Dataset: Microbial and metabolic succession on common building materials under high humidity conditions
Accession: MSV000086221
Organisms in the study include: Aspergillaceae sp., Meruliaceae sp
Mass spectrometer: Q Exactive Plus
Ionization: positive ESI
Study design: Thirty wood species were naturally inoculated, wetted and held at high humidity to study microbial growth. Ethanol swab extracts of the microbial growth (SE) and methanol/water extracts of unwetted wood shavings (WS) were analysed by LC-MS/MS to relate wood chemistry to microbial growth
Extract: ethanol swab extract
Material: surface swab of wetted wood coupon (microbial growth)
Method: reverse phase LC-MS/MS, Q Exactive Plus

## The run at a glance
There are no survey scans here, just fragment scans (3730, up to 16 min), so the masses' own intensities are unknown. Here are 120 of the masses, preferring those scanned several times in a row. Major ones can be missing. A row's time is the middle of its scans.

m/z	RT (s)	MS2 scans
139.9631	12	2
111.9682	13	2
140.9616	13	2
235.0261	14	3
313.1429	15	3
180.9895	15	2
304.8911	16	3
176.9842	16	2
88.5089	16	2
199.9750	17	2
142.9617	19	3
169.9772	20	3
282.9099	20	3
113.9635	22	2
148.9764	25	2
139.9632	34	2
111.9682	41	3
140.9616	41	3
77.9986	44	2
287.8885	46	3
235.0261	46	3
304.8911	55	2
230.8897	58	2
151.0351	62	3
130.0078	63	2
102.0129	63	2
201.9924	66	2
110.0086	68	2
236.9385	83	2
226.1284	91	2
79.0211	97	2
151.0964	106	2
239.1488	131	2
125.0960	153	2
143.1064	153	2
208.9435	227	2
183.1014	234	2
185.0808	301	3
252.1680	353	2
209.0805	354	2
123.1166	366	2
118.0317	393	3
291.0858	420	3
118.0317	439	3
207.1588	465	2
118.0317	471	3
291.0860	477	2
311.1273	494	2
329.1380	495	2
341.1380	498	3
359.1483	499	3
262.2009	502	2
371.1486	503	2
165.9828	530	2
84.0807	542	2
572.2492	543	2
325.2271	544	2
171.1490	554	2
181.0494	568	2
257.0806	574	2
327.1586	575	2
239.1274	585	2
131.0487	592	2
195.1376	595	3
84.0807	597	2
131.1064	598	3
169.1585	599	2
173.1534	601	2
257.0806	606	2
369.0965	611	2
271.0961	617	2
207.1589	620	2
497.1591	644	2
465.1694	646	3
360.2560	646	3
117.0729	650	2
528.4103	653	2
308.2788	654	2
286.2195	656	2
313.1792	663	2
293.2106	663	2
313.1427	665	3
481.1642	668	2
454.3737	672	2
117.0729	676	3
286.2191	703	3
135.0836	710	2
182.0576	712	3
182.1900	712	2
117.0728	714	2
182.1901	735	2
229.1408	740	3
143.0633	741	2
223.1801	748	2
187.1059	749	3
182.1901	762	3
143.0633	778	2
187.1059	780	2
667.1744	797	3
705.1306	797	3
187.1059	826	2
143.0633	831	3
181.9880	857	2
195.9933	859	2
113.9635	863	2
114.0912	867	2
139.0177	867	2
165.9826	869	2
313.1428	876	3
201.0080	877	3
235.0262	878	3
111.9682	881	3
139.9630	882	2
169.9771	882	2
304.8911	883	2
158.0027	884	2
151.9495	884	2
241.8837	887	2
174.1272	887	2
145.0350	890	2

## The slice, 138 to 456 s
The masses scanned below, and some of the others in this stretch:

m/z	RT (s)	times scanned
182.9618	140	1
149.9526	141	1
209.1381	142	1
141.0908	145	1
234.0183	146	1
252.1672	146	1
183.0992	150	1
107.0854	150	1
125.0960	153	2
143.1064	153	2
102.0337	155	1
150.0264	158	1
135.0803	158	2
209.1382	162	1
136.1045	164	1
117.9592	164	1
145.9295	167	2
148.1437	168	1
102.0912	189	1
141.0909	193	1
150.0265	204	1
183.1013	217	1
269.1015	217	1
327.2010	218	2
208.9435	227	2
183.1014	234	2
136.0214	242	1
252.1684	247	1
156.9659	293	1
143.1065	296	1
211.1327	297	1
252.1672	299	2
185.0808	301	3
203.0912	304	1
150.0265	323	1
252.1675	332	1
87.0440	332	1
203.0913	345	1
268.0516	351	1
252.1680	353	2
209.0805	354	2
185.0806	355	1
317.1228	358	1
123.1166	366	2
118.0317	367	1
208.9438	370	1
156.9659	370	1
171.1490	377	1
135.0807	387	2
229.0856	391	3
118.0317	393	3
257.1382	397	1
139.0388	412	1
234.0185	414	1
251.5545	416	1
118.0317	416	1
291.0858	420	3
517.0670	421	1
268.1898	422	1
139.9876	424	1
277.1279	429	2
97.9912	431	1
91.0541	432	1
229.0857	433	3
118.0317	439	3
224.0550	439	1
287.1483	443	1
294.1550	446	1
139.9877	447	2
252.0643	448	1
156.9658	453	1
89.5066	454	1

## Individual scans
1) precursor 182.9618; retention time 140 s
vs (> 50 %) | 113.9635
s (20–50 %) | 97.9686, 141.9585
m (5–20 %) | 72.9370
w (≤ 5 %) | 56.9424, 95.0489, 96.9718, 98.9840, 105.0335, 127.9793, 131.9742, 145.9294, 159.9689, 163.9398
Likely inorganic or metal-containing ion.

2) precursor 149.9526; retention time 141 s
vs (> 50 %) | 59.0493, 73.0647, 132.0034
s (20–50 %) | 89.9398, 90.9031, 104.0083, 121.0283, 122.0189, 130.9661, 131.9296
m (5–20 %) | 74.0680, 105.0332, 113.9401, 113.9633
No annotation.

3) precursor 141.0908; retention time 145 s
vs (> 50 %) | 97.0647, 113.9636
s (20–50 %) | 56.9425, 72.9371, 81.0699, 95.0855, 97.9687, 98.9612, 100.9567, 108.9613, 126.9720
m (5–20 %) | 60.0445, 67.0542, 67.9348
Likely formula C8H12O2 ([M+H]+, ion C8H13O2+). Much of the strong signal is not assigned to this ion.

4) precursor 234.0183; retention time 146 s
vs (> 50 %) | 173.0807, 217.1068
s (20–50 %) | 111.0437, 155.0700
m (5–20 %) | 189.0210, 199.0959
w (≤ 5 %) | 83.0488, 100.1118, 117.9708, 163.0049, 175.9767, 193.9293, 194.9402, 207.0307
Unassigned.

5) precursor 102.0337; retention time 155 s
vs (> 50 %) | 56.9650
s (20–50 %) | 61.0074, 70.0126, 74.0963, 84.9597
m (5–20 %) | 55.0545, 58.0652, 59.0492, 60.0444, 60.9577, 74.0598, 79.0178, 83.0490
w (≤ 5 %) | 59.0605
Not annotated.

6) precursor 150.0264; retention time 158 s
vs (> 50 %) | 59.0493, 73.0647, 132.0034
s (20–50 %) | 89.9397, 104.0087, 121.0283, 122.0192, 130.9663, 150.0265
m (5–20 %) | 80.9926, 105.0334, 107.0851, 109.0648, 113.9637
Not annotated.

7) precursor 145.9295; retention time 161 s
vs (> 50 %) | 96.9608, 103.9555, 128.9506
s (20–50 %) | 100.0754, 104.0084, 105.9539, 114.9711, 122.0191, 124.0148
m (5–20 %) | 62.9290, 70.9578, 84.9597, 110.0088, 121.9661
Reads as iron adduct ion (FeC2H2O4+).

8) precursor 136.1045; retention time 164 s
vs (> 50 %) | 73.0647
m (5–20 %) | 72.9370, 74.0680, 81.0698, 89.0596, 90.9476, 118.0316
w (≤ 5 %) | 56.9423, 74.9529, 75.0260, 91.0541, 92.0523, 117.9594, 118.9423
Likely 2-(2-Ethoxyethoxy)ethanol, CCOCCOCCO (C6H14O3, [M+H]+). Likely class: Organooxygen compounds. The selected precursor is its M+1 isotope peak.

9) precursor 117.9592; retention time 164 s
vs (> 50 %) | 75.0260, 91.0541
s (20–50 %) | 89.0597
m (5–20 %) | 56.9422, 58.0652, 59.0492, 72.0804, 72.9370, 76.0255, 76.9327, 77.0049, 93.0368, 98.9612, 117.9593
No confident match or formula.

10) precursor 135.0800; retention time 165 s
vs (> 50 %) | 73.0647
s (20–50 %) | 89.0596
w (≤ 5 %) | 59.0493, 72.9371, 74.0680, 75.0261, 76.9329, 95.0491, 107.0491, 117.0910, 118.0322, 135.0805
The ion is C9H11O+.

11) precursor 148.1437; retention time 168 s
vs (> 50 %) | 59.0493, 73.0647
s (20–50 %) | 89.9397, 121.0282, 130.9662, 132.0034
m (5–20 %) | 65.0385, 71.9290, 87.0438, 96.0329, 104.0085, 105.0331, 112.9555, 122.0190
Small ions: 73.0647 C4H9O+, 59.0493 C3H7O+.

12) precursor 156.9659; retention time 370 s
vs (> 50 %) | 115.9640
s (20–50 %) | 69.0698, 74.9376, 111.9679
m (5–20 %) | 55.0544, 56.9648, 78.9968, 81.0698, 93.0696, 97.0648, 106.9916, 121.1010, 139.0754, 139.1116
Unassigned.

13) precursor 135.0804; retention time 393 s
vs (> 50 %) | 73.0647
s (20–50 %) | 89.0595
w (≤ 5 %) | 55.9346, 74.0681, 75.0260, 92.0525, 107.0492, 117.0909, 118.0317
The ion is C9H11O+.

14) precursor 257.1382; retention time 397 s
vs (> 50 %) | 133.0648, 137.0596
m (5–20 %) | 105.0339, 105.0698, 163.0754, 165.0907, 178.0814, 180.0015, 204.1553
Tentatively 2-[4-(3-Hydroxypropyl)-2-methoxyphenoxy]-1,3-propanediol, COc1cc(CCCO)ccc1OC(CO)CO (C13H20O5, [M+H]+). Likely class: Phenol ethers.
Fragment ions: 105.0339: C7H5O+; 105.0698: C8H9+; 133.0648: C9H9O+; 137.0596: C8H9O2+; 163.0754: C10H11O2+; 165.0907: C10H13O2+
Structure candidates for C13H20O5 [M+H]+, most likely first: 2-[4-(3-Hydroxypropyl)-2-methoxyphenoxy]-1,3-propanediol, COc1cc(CCCO)ccc1OC(CO)CO 0.64; none of these 0.36

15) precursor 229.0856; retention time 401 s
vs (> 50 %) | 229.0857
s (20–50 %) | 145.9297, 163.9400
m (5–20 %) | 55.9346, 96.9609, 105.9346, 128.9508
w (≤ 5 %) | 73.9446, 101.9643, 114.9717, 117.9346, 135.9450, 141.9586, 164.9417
Likely inorganic or metal-containing ion.

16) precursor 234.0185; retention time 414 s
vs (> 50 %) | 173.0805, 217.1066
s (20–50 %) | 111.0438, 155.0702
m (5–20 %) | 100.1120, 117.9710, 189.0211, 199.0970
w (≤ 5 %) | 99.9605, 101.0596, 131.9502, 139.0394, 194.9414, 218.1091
No annotation.

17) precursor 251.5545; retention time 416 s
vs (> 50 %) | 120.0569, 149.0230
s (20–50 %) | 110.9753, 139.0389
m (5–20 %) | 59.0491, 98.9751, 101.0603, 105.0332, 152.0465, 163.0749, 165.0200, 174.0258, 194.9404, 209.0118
Unknown.

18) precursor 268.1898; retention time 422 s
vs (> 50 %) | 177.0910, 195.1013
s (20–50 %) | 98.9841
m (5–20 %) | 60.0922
The ion is C15H26NO3+. Much of the strong signal is not assigned to this ion.

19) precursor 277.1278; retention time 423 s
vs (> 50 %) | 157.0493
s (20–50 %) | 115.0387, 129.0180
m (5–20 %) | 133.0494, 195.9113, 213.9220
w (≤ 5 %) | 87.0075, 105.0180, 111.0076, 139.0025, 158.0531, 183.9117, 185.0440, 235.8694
Tentatively Triethyl citrate, CCOC(=O)CC(O)(CC(=O)OCC)C(=O)OCC (C12H20O7, [M+H]+).
Fragment ions: 111.0076: C5H3O3+; 115.0387: C5H7O3+; 129.0180: C5H5O4+; 133.0494: C5H9O4+; 157.0493: C7H9O4+
Structure candidates for C12H20O7 [M+H]+, most likely first: Triethyl citrate, CCOC(=O)CC(O)(CC(=O)OCC)C(=O)OCC 0.62; triethyl 1-hydroxypropane-1,2,3-tricarboxylate, CCOC(=O)CC(C(=O)OCC)C(O)C(=O)OCC 0.03; 2,5-diethoxy-3-ethoxycarbonyl-5-oxopentanoic acid, CCOC(=O)CC(C(=O)OCC)C(OCC)C(=O)O 0.03; none of these 0.32

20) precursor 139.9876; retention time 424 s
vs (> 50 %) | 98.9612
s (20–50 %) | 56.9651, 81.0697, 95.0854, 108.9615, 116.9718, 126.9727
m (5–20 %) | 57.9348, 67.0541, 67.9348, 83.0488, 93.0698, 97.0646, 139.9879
Not annotated.

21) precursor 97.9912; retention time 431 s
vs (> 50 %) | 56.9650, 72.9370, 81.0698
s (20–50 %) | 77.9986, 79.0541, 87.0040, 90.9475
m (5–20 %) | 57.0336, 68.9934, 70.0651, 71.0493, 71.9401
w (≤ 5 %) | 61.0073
Not annotated.

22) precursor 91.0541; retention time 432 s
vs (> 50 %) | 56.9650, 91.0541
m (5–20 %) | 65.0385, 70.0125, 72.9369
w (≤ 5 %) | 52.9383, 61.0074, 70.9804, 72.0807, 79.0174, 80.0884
Tentative composition C7H7+.

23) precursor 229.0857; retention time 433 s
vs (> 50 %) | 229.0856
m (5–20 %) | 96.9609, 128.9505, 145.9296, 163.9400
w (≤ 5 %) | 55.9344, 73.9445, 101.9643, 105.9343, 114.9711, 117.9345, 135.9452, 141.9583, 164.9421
Likely inorganic or metal-containing ion.

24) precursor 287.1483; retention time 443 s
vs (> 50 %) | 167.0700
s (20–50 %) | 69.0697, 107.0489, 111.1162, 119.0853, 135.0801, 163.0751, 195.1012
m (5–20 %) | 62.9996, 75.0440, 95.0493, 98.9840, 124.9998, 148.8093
Likely formula C14H22O6 ([M+H]+, ion C14H23O6+).
Fragment ions: 69.0697: C5H9+; 75.0440: C3H7O2+; 95.0493: C6H7O+; 107.0489: C7H7O+; 111.1162: C8H15+; 119.0853: C9H11+; 135.0801: C9H11O+; 167.0700: C9H11O3+; 195.1012: C11H15O3+
Structure candidates for C14H22O6 [M+H]+, most likely first: COc1cc(CCCO)cc(OC)c1OC(CO)CO 0.12; none of these 0.88

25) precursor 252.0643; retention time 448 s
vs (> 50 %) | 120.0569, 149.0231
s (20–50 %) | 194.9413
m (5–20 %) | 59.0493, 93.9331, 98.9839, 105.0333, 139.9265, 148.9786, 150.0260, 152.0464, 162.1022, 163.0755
Small ions: 59.0493 C3H7O+.

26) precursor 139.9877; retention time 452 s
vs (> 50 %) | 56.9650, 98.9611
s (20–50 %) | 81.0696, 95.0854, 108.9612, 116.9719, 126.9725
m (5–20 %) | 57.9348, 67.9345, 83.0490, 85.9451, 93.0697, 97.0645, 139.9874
Unassigned.

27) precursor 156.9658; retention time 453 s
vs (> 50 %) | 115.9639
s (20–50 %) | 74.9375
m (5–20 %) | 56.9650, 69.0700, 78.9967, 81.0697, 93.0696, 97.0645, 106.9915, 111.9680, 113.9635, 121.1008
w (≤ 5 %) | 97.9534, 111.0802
Not annotated.

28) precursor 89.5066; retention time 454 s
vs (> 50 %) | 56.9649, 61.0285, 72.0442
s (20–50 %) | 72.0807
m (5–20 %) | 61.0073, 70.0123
No annotation.

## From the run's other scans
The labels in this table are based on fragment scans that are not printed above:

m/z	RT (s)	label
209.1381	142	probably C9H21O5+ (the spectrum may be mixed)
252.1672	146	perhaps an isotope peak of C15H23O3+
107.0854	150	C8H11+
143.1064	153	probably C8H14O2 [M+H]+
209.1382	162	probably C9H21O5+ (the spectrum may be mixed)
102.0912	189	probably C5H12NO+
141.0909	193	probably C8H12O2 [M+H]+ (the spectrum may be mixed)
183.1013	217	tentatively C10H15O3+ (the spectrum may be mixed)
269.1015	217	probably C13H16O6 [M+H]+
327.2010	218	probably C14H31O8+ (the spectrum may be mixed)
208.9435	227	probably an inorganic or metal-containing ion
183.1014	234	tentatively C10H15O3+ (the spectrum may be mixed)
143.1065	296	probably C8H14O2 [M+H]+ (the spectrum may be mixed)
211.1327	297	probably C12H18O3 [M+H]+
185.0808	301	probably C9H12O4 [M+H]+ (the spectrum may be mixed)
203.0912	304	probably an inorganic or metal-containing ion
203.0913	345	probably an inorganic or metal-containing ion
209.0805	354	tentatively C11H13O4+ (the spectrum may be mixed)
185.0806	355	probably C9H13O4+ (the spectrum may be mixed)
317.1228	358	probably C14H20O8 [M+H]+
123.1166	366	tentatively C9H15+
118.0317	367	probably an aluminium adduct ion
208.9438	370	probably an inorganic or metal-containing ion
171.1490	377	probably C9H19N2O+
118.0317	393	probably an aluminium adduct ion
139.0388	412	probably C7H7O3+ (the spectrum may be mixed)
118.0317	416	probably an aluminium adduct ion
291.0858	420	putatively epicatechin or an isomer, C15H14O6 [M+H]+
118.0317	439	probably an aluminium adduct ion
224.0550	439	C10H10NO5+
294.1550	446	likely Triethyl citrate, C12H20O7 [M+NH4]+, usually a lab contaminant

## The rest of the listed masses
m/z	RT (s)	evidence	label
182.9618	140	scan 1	probably an inorganic or metal-containing ion
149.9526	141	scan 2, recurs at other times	not assigned (perhaps background, or a peak's tail)
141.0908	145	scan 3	probably C8H12O2 [M+H]+ (the spectrum may be mixed)
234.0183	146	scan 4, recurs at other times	not assigned (perhaps background, or a peak's tail)
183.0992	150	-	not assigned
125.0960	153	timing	probably [M+H-H2O]+ of the molecule that gives 143.1064 (C8H14O2)
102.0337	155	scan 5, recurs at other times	not assigned (perhaps background, or a peak's tail)
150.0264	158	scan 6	not assigned
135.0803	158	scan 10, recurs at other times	probably C9H11O+ (perhaps background, or a peak's tail)
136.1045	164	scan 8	perhaps an isotope peak of C6H15O3+
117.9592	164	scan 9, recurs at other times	not assigned (perhaps background, or a peak's tail)
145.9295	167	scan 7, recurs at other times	probably an iron adduct ion (perhaps background, or a peak's tail)
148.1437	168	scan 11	not assigned
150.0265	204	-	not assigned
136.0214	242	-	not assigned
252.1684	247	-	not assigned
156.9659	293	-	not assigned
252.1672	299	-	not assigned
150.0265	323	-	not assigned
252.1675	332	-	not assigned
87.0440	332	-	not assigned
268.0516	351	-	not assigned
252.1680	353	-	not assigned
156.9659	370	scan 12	not assigned
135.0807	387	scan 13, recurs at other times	probably C9H11O+ (perhaps background, or a peak's tail)
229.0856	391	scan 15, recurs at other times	probably an inorganic or metal-containing ion (perhaps background, or a peak's tail)
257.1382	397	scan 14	tentatively 2-[4-(3-Hydroxypropyl)-2-methoxyphenoxy]-1,3-propanediol, C13H20O5 [M+H]+
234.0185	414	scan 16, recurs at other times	not assigned (perhaps background, or a peak's tail)
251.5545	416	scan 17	not assigned
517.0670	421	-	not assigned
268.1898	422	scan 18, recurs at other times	probably C15H26NO3+ (the spectrum may be mixed) (perhaps background, or a peak's tail)
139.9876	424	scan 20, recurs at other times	not assigned (perhaps background, or a peak's tail)
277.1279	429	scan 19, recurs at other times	tentatively Triethyl citrate, C12H20O7 [M+H]+, usually a lab contaminant (perhaps background, or a peak's tail)
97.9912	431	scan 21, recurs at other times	not assigned (perhaps background, or a peak's tail)
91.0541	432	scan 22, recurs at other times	tentatively C7H7+ (perhaps background, or a peak's tail)
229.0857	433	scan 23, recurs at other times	probably an inorganic or metal-containing ion (perhaps background, or a peak's tail)
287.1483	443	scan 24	probably C14H22O6 [M+H]+
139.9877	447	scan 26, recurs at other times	not assigned (perhaps background, or a peak's tail)
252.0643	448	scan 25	not assigned
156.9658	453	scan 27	not assigned
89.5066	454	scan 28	not assigned

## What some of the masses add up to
- At 153 s, 2 masses probably come from one molecule, C8H14O2: 143.1064 [M+H]+ and 125.0960 [M+H-H2O]+.